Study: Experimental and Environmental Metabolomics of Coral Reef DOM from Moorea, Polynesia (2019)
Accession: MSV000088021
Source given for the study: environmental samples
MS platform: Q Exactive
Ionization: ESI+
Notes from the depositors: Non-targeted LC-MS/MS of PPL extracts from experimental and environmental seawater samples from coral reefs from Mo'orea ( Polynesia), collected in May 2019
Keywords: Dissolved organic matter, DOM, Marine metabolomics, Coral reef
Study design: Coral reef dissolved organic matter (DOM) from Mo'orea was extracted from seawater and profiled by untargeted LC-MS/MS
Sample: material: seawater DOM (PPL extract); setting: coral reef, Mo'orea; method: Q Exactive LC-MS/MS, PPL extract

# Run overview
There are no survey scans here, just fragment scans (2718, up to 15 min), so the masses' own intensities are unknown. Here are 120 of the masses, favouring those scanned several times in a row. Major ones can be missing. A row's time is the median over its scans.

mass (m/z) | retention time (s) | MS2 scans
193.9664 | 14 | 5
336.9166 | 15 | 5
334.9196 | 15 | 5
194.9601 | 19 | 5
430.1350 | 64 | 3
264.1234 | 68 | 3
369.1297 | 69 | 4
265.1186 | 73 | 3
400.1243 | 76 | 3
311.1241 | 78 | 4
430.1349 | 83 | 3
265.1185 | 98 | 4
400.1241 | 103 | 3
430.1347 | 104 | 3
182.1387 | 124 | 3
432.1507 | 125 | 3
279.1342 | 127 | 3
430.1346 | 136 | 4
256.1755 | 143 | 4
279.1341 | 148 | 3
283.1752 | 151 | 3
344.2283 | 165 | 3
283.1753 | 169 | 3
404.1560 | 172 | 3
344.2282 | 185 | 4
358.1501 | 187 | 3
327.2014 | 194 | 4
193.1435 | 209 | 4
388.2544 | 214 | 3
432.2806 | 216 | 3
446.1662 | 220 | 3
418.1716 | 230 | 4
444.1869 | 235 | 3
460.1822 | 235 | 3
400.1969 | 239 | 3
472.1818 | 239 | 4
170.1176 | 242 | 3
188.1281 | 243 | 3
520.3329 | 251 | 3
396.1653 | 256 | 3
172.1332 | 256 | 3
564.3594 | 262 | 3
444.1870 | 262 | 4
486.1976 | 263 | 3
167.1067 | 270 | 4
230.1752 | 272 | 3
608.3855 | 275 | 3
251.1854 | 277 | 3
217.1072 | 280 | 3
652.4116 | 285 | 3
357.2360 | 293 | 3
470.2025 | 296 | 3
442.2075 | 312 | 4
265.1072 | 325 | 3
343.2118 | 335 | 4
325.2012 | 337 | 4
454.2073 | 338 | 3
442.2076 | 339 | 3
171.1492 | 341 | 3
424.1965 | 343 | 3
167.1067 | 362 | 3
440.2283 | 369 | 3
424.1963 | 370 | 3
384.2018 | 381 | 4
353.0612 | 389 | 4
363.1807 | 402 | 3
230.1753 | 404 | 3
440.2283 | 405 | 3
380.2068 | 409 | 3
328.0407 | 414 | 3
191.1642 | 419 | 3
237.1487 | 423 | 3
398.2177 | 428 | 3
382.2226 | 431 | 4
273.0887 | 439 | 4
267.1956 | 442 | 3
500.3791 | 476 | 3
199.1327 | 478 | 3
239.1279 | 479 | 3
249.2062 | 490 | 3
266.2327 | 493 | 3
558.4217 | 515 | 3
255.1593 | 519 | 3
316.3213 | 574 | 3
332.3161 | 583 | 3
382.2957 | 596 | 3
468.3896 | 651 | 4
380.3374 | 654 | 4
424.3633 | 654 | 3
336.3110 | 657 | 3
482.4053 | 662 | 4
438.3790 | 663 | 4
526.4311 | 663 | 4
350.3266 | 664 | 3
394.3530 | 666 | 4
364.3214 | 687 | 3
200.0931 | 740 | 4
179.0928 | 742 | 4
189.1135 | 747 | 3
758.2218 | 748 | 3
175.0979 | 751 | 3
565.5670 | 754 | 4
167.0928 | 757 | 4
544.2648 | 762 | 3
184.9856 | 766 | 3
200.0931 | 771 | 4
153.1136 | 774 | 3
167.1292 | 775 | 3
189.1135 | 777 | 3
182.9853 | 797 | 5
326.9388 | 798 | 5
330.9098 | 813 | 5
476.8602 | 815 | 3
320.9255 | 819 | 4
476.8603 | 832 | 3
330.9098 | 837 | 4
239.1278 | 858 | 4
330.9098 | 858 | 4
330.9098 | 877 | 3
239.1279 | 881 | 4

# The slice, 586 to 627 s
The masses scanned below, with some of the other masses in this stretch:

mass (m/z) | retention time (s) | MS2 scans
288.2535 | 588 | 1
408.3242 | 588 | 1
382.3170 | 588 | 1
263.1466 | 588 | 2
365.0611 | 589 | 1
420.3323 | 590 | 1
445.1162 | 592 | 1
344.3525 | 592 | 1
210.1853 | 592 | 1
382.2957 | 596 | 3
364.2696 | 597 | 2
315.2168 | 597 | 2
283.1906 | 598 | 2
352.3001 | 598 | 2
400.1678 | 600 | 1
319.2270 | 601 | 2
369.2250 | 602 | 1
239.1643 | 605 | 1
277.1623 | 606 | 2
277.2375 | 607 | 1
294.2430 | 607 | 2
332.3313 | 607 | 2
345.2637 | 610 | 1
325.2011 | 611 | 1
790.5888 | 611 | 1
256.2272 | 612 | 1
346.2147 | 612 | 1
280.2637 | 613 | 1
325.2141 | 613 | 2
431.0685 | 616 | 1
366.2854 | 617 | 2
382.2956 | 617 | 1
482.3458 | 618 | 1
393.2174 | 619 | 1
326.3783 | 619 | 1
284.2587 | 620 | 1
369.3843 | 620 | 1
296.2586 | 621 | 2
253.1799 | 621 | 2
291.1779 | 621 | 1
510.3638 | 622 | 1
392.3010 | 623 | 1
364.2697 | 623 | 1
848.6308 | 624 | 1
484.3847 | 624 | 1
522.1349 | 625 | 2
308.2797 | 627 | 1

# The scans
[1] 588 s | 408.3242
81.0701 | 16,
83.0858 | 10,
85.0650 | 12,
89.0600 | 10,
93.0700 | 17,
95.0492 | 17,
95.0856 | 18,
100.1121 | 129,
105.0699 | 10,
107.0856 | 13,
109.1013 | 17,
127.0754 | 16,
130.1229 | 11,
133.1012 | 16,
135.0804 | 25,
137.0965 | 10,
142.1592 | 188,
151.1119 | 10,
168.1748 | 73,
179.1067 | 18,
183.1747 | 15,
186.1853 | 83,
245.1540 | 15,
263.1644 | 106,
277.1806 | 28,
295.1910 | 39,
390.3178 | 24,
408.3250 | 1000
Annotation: Ranked ion formulas (unconfirmed): C21H47NO4P+, score 0.68. Assuming C21H47NO4P+: peaks explained: 186.1853 C11H24NO+, 183.1747 C12H23O+, 168.1748 C11H22N+, 151.1119 C10H15O+, 142.1592 C9H20N+, 137.0965 C9H13O+, 135.0804 C9H11O+, 133.1012 C10H13+, 130.1229 C7H16NO+, 109.1013 C8H13+, 107.0856 C8H11+, 105.0699 C8H9+, 100.1121 C6H14N+, 95.0856 C7H11+, 95.0492 C6H7O+, 93.0700 C7H9+, 85.0650 C5H9O+, 83.0858 C6H11+, 81.0701 C6H9+. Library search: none.

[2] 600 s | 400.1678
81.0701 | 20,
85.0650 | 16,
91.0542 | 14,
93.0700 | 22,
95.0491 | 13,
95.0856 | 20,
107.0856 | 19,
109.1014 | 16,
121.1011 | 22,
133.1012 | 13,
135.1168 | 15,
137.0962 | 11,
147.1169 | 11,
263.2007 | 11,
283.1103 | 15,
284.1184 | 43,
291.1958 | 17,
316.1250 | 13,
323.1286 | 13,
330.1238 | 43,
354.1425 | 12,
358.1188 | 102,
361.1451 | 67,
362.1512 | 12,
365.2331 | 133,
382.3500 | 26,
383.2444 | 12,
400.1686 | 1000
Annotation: Low-mass fragments fit 147.1169 C11H15+, 137.0962 C9H13O+, 135.1168 C10H15+, 133.1012 C10H13+, 121.1011 C9H13+, 109.1014 C8H13+, 107.0856 C8H11+, 95.0856 C7H11+, 95.0491 C6H7O+, 93.0700 C7H9+, 91.0542 C7H7+, 85.0650 C5H9O+, 81.0701 C6H9+. Formula: undetermined. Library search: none.

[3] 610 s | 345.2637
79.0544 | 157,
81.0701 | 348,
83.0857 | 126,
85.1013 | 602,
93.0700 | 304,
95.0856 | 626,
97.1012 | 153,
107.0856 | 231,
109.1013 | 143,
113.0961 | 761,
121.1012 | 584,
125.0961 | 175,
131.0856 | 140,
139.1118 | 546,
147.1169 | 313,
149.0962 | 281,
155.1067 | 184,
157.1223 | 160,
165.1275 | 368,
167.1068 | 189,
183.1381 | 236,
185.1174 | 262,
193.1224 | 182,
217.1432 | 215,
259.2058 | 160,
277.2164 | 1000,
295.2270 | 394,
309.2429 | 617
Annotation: A weak lead: FA 18:1;O3 methyl ester, C19H36O5, [M+H]+. (p = 0.54).
Annotated peaks: 309.2429 C19H33O3+ loss of 2 H2O | 295.2270 C18H31O3+ | 277.2164 C18H29O2+ | 259.2058 C18H27O+ | 217.1432 C11H21O4+ | 185.1174 C10H17O3+ | 183.1381 C11H19O2+ | 167.1068 C10H15O2+ | 165.1275 C11H17O+ | 157.1223 C9H17O2+ | 155.1067 C9H15O2+ | 149.0962 C10H13O+ | 147.1169 C11H15+ | 139.1118 C9H15O+ | 131.0856 C10H11+ | 125.0961 C8H13O+ | 121.1012 C9H13+ | 113.0961 C7H13O+ | 109.1013 C8H13+ | 107.0856 C8H11+ | 97.1012 C7H13+ | 95.0856 C7H11+ | 93.0700 C7H9+ | 85.1013 C6H13+ | 83.0857 C6H11+ | 81.0701 C6H9+ | 79.0544 C6H7+

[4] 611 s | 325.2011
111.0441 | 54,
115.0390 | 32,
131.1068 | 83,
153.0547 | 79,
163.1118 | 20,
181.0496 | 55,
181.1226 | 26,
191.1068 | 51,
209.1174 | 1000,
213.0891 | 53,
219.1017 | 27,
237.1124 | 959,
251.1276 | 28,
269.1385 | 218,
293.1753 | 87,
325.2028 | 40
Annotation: C18H29O5+; most likely C18H28O5 as [M+H]+. No structure assigned. (p = 0.83).
Annotated peaks: 325.2028 C18H29O5+ (precursor) | 293.1753 C17H25O4+ loss of CH4O | 269.1385 C14H21O5+ loss of C4H8 | 237.1124 C13H17O4+ loss of C5H12O | 209.1174 C12H17O3+ | 191.1068 C12H15O2+ | 181.0496 C9H9O4+ | 153.0547 C8H9O3+ | 131.1068 C7H15O2+ | 111.0441 C6H7O2+

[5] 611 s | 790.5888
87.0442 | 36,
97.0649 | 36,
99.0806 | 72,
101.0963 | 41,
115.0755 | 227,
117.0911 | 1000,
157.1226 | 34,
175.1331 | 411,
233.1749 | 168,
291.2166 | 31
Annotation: Likely CC(O)COC(C)COC(C)COC(C)COC(C)COC(C)COC(C)COC(C)COC(C)COC(C)COC(C)COC(C)COC(C)CO (C39H80O14, [M+NH4]+). (p = 0.76).
Annotated peaks: 233.1749 C12H25O4+ | 175.1331 C9H19O3+ | 117.0911 C6H13O2+ | 115.0755 C6H11O2+ | 101.0963 C6H13O+ | 99.0806 C6H11O+
Ranked candidates for C39H80O14 [M+NH4]+: CC(O)COC(C)COC(C)COC(C)COC(C)COC(C)COC(C)COC(C)COC(C)COC(C)COC(C)COC(C)COC(C)CO: 0.76 | other: 0.24

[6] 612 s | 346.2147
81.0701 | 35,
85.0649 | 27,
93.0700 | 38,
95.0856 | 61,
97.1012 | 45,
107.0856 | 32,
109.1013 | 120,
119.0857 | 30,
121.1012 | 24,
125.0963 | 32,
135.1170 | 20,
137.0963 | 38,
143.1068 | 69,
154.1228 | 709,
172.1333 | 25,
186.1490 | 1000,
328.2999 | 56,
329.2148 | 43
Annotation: Low-mass fragments fit 154.1228 C9H16NO+, 143.1068 C8H15O2+, 109.1013 C8H13+, 95.0856 C7H11+. Formula: undetermined. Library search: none.

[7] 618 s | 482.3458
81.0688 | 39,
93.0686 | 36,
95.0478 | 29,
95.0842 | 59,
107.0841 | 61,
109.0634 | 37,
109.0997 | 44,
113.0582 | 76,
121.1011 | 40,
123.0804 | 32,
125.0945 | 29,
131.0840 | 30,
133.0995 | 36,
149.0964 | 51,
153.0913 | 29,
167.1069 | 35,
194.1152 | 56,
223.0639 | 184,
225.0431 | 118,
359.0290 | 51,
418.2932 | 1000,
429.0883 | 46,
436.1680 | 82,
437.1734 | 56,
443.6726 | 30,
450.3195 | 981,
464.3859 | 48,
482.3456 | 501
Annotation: Ion formula probably C25H49NNaO6+. Another ion of the same compound would help confirm this. (p = 0.80).
Annotated peaks: 482.3456 C25H49NNaO6+ (precursor) | 450.3195 C24H45NNaO5+ loss of CH4O | 194.1152 C9H17NNaO2+ | 149.0964 C10H13O+ | 121.1011 C9H13+ | 113.0582 C4H10NaO2+

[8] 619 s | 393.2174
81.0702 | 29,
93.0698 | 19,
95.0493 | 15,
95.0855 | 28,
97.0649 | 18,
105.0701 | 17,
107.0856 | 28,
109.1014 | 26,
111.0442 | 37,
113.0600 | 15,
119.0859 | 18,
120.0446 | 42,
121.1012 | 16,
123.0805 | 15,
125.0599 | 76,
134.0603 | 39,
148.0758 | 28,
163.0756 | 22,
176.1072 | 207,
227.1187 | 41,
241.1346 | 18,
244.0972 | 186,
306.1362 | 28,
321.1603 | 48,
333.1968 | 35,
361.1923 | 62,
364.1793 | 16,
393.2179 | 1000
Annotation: Ion formula probably C24H29N2O3+. (p = 0.55).
Annotated peaks: 393.2179 C24H29N2O3+ (precursor) | 361.1923 C23H25N2O2+ loss of CH4O | 333.1968 C22H25N2O+ loss of C2H4O2 | 321.1603 C20H21N2O2+ loss of C4H8O | 306.1362 C19H18N2O2+• | 244.0972 C14H14NO3+ | 241.1346 C15H17N2O+ | 227.1187 C14H15N2O+ | 176.1072 C11H14NO+ | 163.0756 C10H11O2+ | 148.0758 C9H10NO+ | 134.0603 C8H8NO+ | 125.0599 C7H9O2+ | 123.0805 C8H11O+ | 121.1012 C9H13+ | 120.0446 C7H6NO+ | 119.0859 C9H11+ | 113.0600 C6H9O2+ | 111.0442 C6H7O2+ | 109.1014 C8H13+ | 107.0856 C8H11+ | 105.0701 C8H9+ | 97.0649 C6H9O+ | 95.0855 C7H11+ | 95.0493 C6H7O+ | 93.0698 C7H9+ | 81.0702 C6H9+
Ranked candidates for C24H28N2O3 [M+H]+: CCc1cccc(CC)c1NC(=O)c1cc(C(=O)OC)c2c(CC)ccc(C)n12: 0.15 | CCC1C=CC=C(C2(C(=O)CN3CCc4cccc(OC)c4C3)C=NC=CO2)C1: 0.03 | other: 0.82

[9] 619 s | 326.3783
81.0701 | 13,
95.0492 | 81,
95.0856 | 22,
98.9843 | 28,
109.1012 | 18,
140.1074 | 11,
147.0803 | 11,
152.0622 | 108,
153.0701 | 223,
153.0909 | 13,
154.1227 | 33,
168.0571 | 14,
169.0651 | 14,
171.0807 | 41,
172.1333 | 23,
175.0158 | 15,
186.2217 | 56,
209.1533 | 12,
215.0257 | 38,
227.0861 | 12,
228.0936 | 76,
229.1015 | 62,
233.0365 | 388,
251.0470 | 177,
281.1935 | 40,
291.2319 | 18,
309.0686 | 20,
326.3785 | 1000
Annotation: Ion formula probably C22H48N+.

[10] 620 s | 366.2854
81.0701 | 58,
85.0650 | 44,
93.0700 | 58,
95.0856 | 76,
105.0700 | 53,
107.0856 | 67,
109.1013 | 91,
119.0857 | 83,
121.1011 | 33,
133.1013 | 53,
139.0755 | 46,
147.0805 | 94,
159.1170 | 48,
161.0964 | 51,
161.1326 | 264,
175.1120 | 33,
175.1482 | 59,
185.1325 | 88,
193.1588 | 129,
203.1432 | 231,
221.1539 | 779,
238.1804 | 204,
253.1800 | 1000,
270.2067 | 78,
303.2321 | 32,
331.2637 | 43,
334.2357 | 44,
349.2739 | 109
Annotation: Ion formula probably C18H40NO6+. This scan alone may not settle the call. (p = 0.73).
Annotated peaks: 270.2067 C15H28NO3+ | 253.1800 C15H25O3+ | 193.1588 C13H21O+ | 185.1325 C14H17+ | 175.1482 C13H19+ | 161.1326 C12H17+ | 161.0964 C11H13O+ | 159.1170 C12H15+ | 147.0805 C10H11O+ | 139.0755 C8H11O2+ | 133.1013 C10H13+ | 119.0857 C9H11+ | 109.1013 C8H13+ | 107.0856 C8H11+ | 105.0700 C8H9+ | 95.0856 C7H11+ | 93.0700 C7H9+ | 85.0650 C5H9O+ | 81.0701 C6H9+

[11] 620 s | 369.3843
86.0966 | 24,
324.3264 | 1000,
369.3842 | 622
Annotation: [M+H]+ of C23H48N2O; probably Stearamidopropyl dimethylamine, CCCCCCCCCCCCCCCCCC(=O)NCCCN(C)C or a near isomer. (p = 0.81). Class: Fatty Acyls.
Annotated peaks: 369.3842 C23H49N2O+ (precursor) | 324.3264 C21H42NO+ loss of C2H7N

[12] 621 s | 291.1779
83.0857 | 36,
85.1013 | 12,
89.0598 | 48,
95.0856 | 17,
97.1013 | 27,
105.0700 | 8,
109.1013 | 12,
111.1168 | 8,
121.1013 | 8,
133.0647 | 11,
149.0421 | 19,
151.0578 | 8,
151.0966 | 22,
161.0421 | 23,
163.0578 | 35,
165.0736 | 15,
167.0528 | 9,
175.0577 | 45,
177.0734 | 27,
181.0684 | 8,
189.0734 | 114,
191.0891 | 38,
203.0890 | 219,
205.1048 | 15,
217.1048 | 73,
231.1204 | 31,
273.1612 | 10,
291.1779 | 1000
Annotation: Ion formula probably C18H27OS+. (p = 0.90).
Annotated peaks: 291.1779 C18H27OS+ (precursor) | 231.1204 C15H19S+ loss of C3H8O | 217.1048 C14H17S+ loss of C4H10O | 205.1048 C13H17S+ loss of C5H10O | 203.0890 C13H15S+ loss of C5H12O | 191.0891 C12H15S+ | 189.0734 C12H13S+ | 177.0734 C11H13S+ | 175.0577 C11H11S+ | 165.0736 C10H13S+ | 163.0578 C10H11S+ | 161.0421 C10H9S+ | 149.0421 C9H9S+ | 133.0647 C9H9O+ | 109.1013 C8H13+ | 97.1013 C7H13+ | 95.0856 C7H11+ | 85.1013 C6H13+ | 83.0857 C6H11+

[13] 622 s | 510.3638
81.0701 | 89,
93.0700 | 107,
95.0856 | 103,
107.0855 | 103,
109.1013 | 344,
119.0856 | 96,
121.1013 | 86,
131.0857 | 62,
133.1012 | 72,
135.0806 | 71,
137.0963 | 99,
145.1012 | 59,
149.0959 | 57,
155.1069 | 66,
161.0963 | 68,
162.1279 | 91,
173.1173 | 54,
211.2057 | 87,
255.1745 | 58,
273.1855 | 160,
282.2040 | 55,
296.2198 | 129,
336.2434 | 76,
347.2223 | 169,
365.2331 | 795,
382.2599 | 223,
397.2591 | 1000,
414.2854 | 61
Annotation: Low-mass fragments fit 173.1173 C9H17O3+, 162.1279 C11H16N+, 155.1069 C9H15O2+, 149.0959 C10H13O+, 145.1012 C11H13+, 137.0963 C9H13O+, 135.0806 C9H11O+, 133.1012 C10H13+, 131.0857 C10H11+, 121.1013 C9H13+, 119.0856 C9H11+, 109.1013 C8H13+, 107.0855 C8H11+, 95.0856 C7H11+, 93.0700 C7H9+, 81.0701 C6H9+. Ranked ion formulas (unconfirmed): C25H52NO9+, score 0.16. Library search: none.

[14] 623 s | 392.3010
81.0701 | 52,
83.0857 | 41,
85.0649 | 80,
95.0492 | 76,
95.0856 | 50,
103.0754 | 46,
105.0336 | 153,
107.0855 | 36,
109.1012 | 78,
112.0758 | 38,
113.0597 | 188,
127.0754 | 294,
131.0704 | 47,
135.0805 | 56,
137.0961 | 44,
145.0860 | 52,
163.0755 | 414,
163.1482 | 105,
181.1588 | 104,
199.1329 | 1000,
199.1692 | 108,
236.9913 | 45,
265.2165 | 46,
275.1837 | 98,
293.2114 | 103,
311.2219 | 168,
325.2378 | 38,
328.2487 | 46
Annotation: Ion formula probably C20H42NO6+. (p = 0.85).
Annotated peaks: 328.2487 C18H34NO4+ | 311.2219 C18H31O4+ | 293.2114 C18H29O3+ | 265.2165 C17H29O2+ | 199.1692 C12H23O2+ | 199.1329 C11H19O3+ | 181.1588 C12H21O+ | 163.1482 C12H19+ | 163.0755 C10H11O2+ | 145.0860 C7H13O3+ | 137.0961 C9H13O+ | 135.0805 C9H11O+ | 131.0704 C6H11O3+ | 127.0754 C7H11O2+ | 113.0597 C6H9O2+ | 109.1012 C8H13+ | 105.0336 C7H5O+ | 103.0754 C5H11O2+ | 95.0856 C7H11+ | 95.0492 C6H7O+ | 85.0649 C5H9O+ | 83.0857 C6H11+ | 81.0701 C6H9+

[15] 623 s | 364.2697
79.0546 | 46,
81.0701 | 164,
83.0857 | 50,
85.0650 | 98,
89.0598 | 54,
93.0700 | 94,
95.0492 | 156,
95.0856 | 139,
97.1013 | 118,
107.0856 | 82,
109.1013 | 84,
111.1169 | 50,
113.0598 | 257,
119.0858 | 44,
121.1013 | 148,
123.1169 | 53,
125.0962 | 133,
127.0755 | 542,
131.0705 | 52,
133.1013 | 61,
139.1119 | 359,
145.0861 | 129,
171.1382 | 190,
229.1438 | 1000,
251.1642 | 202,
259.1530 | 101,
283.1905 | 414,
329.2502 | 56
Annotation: C18H38NO6+; most likely C18H34O6 as [M+NH4]+. No structure assigned. This scan alone may not settle the call. (p = 0.90).
Annotated peaks: 283.1905 C16H27O4+ | 251.1642 C15H23O3+ | 171.1382 C10H19O2+ | 145.0861 C7H13O3+ | 139.1119 C9H15O+ | 133.1013 C10H13+ | 131.0705 C6H11O3+ | 127.0755 C7H11O2+ | 125.0962 C8H13O+ | 123.1169 C9H15+ | 121.1013 C9H13+ | 119.0858 C9H11+ | 113.0598 C6H9O2+ | 111.1169 C8H15+ | 109.1013 C8H13+ | 107.0856 C8H11+ | 97.1013 C7H13+ | 95.0856 C7H11+ | 95.0492 C6H7O+ | 93.0700 C7H9+ | 89.0598 C4H9O2+ | 85.0650 C5H9O+ | 83.0857 C6H11+ | 81.0701 C6H9+ | 79.0546 C6H7+

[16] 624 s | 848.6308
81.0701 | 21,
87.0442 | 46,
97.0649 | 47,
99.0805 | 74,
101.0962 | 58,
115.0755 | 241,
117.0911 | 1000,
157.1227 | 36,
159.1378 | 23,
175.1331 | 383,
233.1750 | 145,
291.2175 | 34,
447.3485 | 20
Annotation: Likely CC(O)COC(C)COC(C)COC(C)COC(C)COC(C)COC(C)COC(C)COC(C)COC(C)COC(C)COC(C)COC(C)COC(C)CO (C42H86O15, [M+NH4]+). (p = 0.78).
Annotated peaks: 233.1750 C12H25O4+ | 175.1331 C9H19O3+ | 117.0911 C6H13O2+ | 115.0755 C6H11O2+ | 101.0962 C6H13O+ | 99.0805 C6H11O+ | 97.0649 C6H9O+ | 87.0442 C4H7O2+
Ranked candidates for C42H86O15 [M+NH4]+: CC(O)COC(C)COC(C)COC(C)COC(C)COC(C)COC(C)COC(C)COC(C)COC(C)COC(C)COC(C)COC(C)COC(C)CO: 0.78 | other: 0.22

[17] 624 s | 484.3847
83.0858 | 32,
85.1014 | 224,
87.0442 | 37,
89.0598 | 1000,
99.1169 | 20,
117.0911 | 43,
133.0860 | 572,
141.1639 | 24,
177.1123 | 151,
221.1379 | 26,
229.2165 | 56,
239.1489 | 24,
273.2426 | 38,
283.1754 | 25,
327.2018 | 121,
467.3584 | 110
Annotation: Tentatively CCCCCCCCCCOCCOCCOCCOCCOCCOCCOCCO or a related isomer (C24H50O8, [M+NH4]+). (p = 0.66).
Annotated peaks: 467.3584 C24H51O8+ loss of NH3 | 327.2018 C14H31O8+ | 229.2165 C14H29O2+ | 177.1123 C8H17O4+ | 133.0860 C6H13O3+ | 117.0911 C6H13O2+ | 89.0598 C4H9O2+ | 85.1014 C6H13+

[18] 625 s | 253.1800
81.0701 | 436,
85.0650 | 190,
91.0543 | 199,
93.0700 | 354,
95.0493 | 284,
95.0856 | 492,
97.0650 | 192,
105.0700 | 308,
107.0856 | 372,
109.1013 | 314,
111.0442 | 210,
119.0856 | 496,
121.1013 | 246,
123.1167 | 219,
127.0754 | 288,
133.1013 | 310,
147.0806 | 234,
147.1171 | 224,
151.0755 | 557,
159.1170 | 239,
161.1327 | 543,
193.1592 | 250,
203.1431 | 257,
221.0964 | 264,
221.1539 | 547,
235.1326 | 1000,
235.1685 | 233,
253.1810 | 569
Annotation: C15H25O3+; most likely C15H24O3 as [M+H]+. No structure assigned. (p = 0.82).
Annotated peaks: 253.1810 C15H25O3+ (precursor) | 235.1685 C15H23O2+ loss of H2O | 221.1539 C14H21O2+ loss of CH4O | 203.1431 C14H19O+ | 193.1592 C13H21O+ loss of C2H4O2 | 161.1327 C12H17+ loss of C3H8O3 | 159.1170 C12H15+ | 151.0755 C9H11O2+ | 147.1171 C11H15+ | 133.1013 C10H13+ | 127.0754 C7H11O2+ | 123.1167 C9H15+ | 121.1013 C9H13+ | 119.0856 C9H11+ | 111.0442 C6H7O2+ | 109.1013 C8H13+ | 107.0856 C8H11+ | 105.0700 C8H9+ | 97.0650 C6H9O+ | 95.0856 C7H11+ | 95.0493 C6H7O+ | 93.0700 C7H9+ | 91.0543 C7H7+ | 85.0650 C5H9O+ | 81.0701 C6H9+

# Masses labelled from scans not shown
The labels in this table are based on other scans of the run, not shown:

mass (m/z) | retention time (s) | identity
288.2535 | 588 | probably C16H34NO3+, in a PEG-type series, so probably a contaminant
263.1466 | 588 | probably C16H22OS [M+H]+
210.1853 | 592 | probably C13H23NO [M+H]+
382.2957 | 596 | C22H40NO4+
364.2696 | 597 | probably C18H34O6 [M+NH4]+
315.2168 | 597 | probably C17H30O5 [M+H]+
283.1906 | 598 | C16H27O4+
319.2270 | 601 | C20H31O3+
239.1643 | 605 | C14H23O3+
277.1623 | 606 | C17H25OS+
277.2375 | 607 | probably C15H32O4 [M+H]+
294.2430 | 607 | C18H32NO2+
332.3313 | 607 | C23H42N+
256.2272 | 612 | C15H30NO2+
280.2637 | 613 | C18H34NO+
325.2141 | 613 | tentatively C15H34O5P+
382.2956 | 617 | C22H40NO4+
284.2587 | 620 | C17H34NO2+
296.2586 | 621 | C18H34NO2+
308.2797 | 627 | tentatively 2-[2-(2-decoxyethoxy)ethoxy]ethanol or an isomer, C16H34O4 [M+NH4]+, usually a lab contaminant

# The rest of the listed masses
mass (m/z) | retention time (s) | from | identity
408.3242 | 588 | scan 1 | unassigned
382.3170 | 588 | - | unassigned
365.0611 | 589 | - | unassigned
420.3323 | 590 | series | probably an ethoxylated polymer, in a series 44.026 Da apart in neutral mass
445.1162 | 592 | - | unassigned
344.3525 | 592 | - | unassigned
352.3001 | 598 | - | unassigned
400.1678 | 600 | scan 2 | unassigned
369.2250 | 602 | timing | probably [M+Na]+ of the molecule that gives 364.2696 (C18H34O6)
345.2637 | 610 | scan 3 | tentatively FA 18:1;O3 methyl ester, C19H36O5 [M+H]+
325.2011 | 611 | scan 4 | probably C18H28O5 [M+H]+
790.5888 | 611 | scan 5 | likely CC(O)COC(C)COC(C)COC(C)COC(C)COC(C)COC(C)COC(C)COC(C)COC(C)COC(C)COC(C)COC(C)CO, C39H80O14 [M+NH4]+, usually a lab contaminant
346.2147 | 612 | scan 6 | unassigned
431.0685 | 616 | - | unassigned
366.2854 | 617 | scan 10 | tentatively C18H40NO6+
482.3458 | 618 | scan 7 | tentatively C25H49NNaO6+
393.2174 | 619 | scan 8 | tentatively C24H29N2O3+
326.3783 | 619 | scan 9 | tentatively C22H48N+
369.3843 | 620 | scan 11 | likely Stearamidopropyl dimethylamine or an isomer, C23H48N2O [M+H]+, usually a lab contaminant
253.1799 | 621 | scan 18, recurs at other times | probably C15H24O3 [M+H]+ (perhaps background, or a peak's tail)
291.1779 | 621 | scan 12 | tentatively C18H27OS+
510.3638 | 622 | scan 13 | unassigned
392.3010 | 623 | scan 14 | tentatively C20H42NO6+
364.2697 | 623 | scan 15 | probably C18H34O6 [M+NH4]+
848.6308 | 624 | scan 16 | likely CC(O)COC(C)COC(C)COC(C)COC(C)COC(C)COC(C)COC(C)COC(C)COC(C)COC(C)COC(C)COC(C)COC(C)CO, C42H86O15 [M+NH4]+, usually a lab contaminant
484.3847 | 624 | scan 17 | tentatively CCCCCCCCCCOCCOCCOCCOCCOCCOCCOCCO or an isomer, C24H50O8 [M+NH4]+, usually a lab contaminant
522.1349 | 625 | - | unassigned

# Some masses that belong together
- At 597 s, 2 masses probably come from one molecule, C18H34O6: 364.2696 [M+NH4]+ and 369.2250 [M+Na]+.